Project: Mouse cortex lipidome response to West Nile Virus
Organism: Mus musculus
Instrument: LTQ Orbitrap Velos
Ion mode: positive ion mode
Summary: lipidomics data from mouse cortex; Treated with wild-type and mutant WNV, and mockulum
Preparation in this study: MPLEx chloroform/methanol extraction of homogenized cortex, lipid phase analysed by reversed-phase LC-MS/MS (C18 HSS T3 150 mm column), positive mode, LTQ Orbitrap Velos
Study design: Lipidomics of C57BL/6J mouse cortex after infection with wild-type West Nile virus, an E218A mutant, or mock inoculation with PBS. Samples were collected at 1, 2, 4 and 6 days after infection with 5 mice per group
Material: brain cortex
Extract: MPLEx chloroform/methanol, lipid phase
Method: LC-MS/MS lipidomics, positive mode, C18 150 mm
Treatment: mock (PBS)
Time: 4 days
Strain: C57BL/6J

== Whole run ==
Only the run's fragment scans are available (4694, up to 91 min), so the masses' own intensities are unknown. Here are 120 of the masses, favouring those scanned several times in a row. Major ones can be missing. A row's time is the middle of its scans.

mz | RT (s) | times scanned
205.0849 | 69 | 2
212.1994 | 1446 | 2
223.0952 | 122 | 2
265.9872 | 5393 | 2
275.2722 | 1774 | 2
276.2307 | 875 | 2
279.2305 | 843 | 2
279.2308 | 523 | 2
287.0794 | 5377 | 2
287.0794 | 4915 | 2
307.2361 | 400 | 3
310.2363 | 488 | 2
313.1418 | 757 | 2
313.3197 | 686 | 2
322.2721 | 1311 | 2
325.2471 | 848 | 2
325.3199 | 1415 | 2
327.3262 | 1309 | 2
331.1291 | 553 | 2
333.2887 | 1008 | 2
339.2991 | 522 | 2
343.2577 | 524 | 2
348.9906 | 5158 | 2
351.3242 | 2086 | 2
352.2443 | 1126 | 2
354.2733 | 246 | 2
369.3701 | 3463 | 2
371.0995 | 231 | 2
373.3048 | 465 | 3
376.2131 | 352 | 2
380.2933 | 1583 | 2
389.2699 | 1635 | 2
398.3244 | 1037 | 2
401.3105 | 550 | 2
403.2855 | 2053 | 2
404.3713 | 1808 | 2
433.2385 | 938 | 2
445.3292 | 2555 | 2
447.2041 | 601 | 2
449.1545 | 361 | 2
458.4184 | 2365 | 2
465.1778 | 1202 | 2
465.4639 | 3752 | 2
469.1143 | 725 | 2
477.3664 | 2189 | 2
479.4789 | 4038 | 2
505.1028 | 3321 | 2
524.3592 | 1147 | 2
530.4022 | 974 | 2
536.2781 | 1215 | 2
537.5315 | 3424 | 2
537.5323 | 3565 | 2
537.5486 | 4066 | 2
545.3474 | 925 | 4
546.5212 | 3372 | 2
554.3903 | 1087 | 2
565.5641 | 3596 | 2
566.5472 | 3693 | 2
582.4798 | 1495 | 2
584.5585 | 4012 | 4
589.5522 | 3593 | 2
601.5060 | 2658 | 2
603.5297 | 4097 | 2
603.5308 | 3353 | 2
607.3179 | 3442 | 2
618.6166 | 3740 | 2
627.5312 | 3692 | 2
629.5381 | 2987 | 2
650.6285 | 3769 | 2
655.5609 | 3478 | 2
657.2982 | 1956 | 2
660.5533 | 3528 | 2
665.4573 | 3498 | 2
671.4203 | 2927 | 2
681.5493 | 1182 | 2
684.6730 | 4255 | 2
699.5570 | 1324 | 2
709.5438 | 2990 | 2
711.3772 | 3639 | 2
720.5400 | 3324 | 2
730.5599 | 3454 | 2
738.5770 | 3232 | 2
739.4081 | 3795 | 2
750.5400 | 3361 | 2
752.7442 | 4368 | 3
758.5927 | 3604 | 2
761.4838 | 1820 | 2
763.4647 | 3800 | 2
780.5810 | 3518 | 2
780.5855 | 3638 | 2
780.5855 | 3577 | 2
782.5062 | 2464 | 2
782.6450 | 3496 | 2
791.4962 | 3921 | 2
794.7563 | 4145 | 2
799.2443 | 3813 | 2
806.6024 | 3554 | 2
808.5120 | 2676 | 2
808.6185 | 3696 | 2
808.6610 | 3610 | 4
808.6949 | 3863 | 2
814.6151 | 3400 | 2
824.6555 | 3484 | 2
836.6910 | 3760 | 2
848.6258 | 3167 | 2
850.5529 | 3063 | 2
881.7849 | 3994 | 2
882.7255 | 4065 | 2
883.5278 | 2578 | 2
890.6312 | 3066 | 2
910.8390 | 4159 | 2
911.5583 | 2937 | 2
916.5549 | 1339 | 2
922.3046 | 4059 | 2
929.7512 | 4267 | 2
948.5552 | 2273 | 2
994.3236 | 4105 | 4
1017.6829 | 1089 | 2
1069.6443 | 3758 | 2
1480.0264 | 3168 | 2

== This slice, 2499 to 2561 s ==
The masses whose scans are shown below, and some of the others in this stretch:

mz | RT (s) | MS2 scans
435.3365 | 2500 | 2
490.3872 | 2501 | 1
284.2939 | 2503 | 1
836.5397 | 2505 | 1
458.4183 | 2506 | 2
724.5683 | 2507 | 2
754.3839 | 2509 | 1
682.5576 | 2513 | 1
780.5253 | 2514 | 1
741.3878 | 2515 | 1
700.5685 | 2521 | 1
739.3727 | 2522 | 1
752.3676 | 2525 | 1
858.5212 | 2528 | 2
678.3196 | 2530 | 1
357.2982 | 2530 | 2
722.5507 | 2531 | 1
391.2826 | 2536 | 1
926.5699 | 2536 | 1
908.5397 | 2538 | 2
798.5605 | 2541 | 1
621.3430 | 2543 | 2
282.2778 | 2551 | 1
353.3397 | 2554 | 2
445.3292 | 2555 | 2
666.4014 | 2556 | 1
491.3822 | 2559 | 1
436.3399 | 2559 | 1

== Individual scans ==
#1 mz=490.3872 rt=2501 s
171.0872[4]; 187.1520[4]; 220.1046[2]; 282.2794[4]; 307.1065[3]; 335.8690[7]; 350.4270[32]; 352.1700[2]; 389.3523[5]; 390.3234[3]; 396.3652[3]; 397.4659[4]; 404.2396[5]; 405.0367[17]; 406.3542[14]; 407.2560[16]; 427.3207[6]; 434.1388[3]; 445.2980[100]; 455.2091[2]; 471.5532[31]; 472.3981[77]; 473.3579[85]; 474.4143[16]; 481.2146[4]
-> Best ion formula, uncertain: C30H52NO4+. Much of the strong signal is not assigned to this ion.

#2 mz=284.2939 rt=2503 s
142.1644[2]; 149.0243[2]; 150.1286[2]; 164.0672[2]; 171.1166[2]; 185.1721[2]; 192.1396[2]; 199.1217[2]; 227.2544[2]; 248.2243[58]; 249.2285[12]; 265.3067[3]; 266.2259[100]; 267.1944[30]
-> Best ion formula, uncertain: C18H38NO+. Much of the strong signal is not assigned to this ion.

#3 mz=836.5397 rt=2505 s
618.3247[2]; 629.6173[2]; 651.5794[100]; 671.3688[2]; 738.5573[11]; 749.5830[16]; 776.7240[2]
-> Best ion formula, uncertain: C46H79NO10P+. This scan alone may not settle the call.

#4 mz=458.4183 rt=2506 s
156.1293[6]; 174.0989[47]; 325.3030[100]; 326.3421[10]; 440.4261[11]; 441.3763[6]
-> Ion formula C27H56NO4+; adduct and structure open. This scan alone may not settle the call. Much of the strong signal is not assigned to this ion.

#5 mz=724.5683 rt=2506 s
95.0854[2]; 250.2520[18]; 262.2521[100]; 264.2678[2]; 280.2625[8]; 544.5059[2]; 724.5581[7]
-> Tentatively the lipid HexCer 36:3;O2 (C42H77NO8, [M+H]+).
Peak assignments:
  250.2520 = C17H32N+
  262.2521 = C18H32N+
  280.2625 = C18H34NO+

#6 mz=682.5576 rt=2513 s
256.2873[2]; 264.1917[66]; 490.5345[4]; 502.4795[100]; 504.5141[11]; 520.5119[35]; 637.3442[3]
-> Probably HexCer 34:1;O2, C40H77NO8, as [M+H-H2O]+. This scan alone may not settle the call.
Peak assignments:
  490.5345 = C34H68N+ (C6H8O7 lost)
  502.4795 = C30H64NO4+ (C10H12O3 lost)
  504.5141 = C34H66NO+ (C6H10O6 lost)

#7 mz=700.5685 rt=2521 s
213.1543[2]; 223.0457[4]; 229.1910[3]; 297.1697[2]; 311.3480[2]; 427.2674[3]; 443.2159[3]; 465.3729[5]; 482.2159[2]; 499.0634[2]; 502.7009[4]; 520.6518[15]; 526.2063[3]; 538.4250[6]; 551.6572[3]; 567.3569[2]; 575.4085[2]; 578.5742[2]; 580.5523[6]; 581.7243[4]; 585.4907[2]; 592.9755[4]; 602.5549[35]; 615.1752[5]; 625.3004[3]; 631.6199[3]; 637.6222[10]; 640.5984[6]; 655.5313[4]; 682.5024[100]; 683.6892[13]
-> Ion formula C40H78NO8+; adduct and structure open. This scan alone may not settle the call. Much of the strong signal is not assigned to this ion.

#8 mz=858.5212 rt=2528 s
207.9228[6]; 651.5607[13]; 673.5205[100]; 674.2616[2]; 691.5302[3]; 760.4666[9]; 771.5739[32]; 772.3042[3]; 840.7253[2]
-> Ion formula C46H78NNaO10P+; adduct and structure open. This scan alone may not settle the call.

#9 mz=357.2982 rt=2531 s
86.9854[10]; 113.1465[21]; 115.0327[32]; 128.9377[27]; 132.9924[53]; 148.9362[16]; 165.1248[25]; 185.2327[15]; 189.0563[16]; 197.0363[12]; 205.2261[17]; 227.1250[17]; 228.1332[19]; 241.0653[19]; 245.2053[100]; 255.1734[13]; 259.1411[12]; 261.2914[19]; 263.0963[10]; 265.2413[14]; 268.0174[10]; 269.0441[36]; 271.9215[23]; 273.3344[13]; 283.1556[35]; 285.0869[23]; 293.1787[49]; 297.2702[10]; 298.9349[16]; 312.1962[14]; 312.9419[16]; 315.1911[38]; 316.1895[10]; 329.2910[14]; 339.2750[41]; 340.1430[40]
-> Best ion formula, uncertain: C21H41O4+. This scan alone may not settle the call.

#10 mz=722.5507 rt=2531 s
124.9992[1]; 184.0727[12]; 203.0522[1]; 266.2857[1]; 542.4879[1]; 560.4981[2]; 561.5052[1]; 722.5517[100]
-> Formula candidates: C40H77NNaO8+, score 0.26. Neutral losses: C6H10O5 to 560.4981.

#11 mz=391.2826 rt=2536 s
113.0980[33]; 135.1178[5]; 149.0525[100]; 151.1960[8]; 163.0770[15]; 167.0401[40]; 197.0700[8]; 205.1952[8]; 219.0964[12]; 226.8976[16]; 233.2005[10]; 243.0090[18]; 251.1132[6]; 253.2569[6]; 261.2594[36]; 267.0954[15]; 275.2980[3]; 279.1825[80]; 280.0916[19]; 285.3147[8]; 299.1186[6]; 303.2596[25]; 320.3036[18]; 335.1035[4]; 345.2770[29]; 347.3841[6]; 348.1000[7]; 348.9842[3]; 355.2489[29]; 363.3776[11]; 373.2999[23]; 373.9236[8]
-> Best ion formula, uncertain: C24H39O4+. Much of the strong signal is not assigned to this ion.

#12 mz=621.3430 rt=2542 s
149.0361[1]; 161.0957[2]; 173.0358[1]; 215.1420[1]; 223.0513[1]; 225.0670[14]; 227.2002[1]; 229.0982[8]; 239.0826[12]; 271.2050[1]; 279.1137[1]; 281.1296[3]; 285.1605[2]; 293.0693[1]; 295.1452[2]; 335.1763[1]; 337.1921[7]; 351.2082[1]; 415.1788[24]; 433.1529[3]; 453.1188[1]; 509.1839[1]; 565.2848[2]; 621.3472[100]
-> Formula candidates: C34H55O6P2+, score 0.61. The first would be C34H54O6P2 as [M+H]+. Under C34H55O6P2+: fragments: 565.2848 C30H47O6P2+, 415.1788 C20H33O5P2+, 351.2082 C20H32O3P+, 337.1921 C19H30O3P+, 295.1452 C16H24O3P+, 285.1605 C15H26O3P+, 281.1296 C15H22O3P+, 271.2050 C19H27O+, 239.0826 C12H16O3P+, 229.0982 C11H18O3P+, 225.0670 C11H14O3P+, 161.0957 C11H13O+, 149.0361 C5H10O3P+.

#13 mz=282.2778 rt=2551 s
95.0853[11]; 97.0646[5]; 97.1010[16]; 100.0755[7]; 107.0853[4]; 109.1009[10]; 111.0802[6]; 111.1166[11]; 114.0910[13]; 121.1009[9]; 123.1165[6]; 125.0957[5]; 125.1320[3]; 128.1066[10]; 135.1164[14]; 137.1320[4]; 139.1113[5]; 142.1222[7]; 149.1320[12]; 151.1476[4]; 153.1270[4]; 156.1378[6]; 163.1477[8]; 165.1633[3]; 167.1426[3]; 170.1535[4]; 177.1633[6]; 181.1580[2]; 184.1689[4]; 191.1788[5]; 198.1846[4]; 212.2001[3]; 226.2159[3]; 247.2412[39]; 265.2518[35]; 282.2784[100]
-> Tentatively the lipid FA 18:1 amide (C18H35NO, [M+H]+).
Peak assignments:
  95.0853 = C7H11+ (C11H25NO lost)
  97.0646 = C6H9O+ (C12H27N lost)
  97.1010 = C7H13+ (C11H23NO lost)
  100.0755 = C5H10NO+ (C13H26 lost)
  107.0853 = C8H11+
  109.1009 = C8H13+ (C10H23NO lost)
  111.0802 = C7H11O+ (C11H25N lost)
  111.1166 = C8H15+ (C10H21NO lost)
  114.0910 = C6H12NO+ (C12H24 lost)
  121.1009 = C9H13+
  123.1165 = C9H15+ (C9H21NO lost)
  125.0957 = C8H13O+ (C10H23N lost)
  125.1320 = C9H17+ (C9H19NO lost)
  128.1066 = C7H14NO+ (C11H22 lost)
  135.1164 = C10H15+
  137.1320 = C10H17+ (C8H19NO lost)
  139.1113 = C9H15O+ (C9H21N lost)
  142.1222 = C8H16NO+ (C10H20 lost)
  149.1320 = C11H17+
  151.1476 = C11H19+ (C7H17NO lost)
  153.1270 = C10H17O+ (C8H19N lost)
  156.1378 = C9H18NO+ (C9H18 lost)
  165.1633 = C12H21+ (C6H15NO lost)
  167.1426 = C11H19O+ (C7H17N lost)
  170.1535 = C10H20NO+ (C8H16 lost)
  181.1580 = C12H21O+ (C6H15N lost)
  184.1689 = C11H22NO+ (C7H14 lost)
  198.1846 = C12H24NO+ (C6H12 lost)
  212.2001 = C13H26NO+ (C5H10 lost)
  226.2159 = C14H28NO+ (C4H8 lost)
  247.2412 = C18H31+ (H2O + NH3 lost)
  265.2518 = C18H33O+ (NH3 lost)
  282.2784 = C18H36NO+ precursor

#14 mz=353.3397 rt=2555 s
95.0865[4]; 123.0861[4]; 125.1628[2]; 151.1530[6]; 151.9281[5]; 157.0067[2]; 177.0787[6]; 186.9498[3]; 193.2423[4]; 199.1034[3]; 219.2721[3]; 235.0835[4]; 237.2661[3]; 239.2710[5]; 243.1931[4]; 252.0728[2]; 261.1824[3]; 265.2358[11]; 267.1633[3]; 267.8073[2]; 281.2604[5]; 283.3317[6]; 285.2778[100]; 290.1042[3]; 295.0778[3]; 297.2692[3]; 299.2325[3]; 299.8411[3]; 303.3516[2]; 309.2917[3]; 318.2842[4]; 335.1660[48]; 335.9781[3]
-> Best ion formula, uncertain: C23H45O2+.
Peak assignments:
  285.2778 = C18H37O2+ (C5H8 lost)

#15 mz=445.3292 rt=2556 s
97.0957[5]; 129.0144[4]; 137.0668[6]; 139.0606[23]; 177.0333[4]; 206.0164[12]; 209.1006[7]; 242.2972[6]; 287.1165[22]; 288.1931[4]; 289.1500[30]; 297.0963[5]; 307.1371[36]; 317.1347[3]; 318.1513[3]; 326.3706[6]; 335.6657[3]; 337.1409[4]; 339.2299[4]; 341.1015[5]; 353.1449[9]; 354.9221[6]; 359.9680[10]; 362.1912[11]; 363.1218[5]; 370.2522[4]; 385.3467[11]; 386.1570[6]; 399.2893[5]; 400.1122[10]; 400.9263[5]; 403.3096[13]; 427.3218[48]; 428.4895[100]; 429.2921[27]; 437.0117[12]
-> Best ion formula, uncertain: C28H45O4+. Much of the strong signal is not assigned to this ion.

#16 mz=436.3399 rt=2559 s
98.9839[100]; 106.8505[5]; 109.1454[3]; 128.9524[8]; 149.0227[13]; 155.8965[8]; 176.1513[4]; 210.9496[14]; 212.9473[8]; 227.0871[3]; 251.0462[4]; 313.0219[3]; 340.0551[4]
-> Best ion formula, uncertain: C26H46NO4+. Much of the strong signal is not assigned to this ion.

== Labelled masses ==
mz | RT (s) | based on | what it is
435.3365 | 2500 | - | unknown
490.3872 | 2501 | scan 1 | tentatively C30H52NO4+ (the spectrum may be mixed)
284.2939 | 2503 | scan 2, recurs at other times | tentatively C18H38NO+ (the spectrum may be mixed) (perhaps background, or a peak's tail)
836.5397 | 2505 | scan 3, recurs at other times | tentatively C46H79NO10P+ (perhaps background, or a peak's tail)
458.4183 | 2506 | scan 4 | probably C27H56NO4+ (the spectrum may be mixed)
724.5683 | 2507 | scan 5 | tentatively HexCer 36:3;O2, C42H77NO8 [M+H]+
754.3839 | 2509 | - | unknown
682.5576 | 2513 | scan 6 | likely HexCer 34:1;O2, C40H77NO8 [M+H-H2O]+
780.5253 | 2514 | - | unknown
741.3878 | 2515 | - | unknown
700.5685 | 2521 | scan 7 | probably C40H78NO8+ (the spectrum may be mixed)
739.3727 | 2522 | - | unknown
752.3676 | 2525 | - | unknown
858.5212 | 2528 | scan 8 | probably C46H78NNaO10P+
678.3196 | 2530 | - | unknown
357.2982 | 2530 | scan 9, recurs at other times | tentatively C21H41O4+ (perhaps background, or a peak's tail)
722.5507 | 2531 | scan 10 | unknown
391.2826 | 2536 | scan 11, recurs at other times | tentatively C24H39O4+ (the spectrum may be mixed) (perhaps background, or a peak's tail)
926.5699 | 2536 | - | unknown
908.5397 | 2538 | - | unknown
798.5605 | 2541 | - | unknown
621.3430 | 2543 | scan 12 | unknown
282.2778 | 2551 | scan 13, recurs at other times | tentatively FA 18:1 amide, C18H35NO [M+H]+, usually a lab contaminant (perhaps background, or a peak's tail)
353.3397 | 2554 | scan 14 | tentatively C23H45O2+
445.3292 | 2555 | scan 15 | tentatively C28H45O4+ (the spectrum may be mixed)
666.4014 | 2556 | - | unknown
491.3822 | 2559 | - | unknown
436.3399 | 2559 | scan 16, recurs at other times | tentatively C26H46NO4+ (the spectrum may be mixed) (perhaps background, or a peak's tail)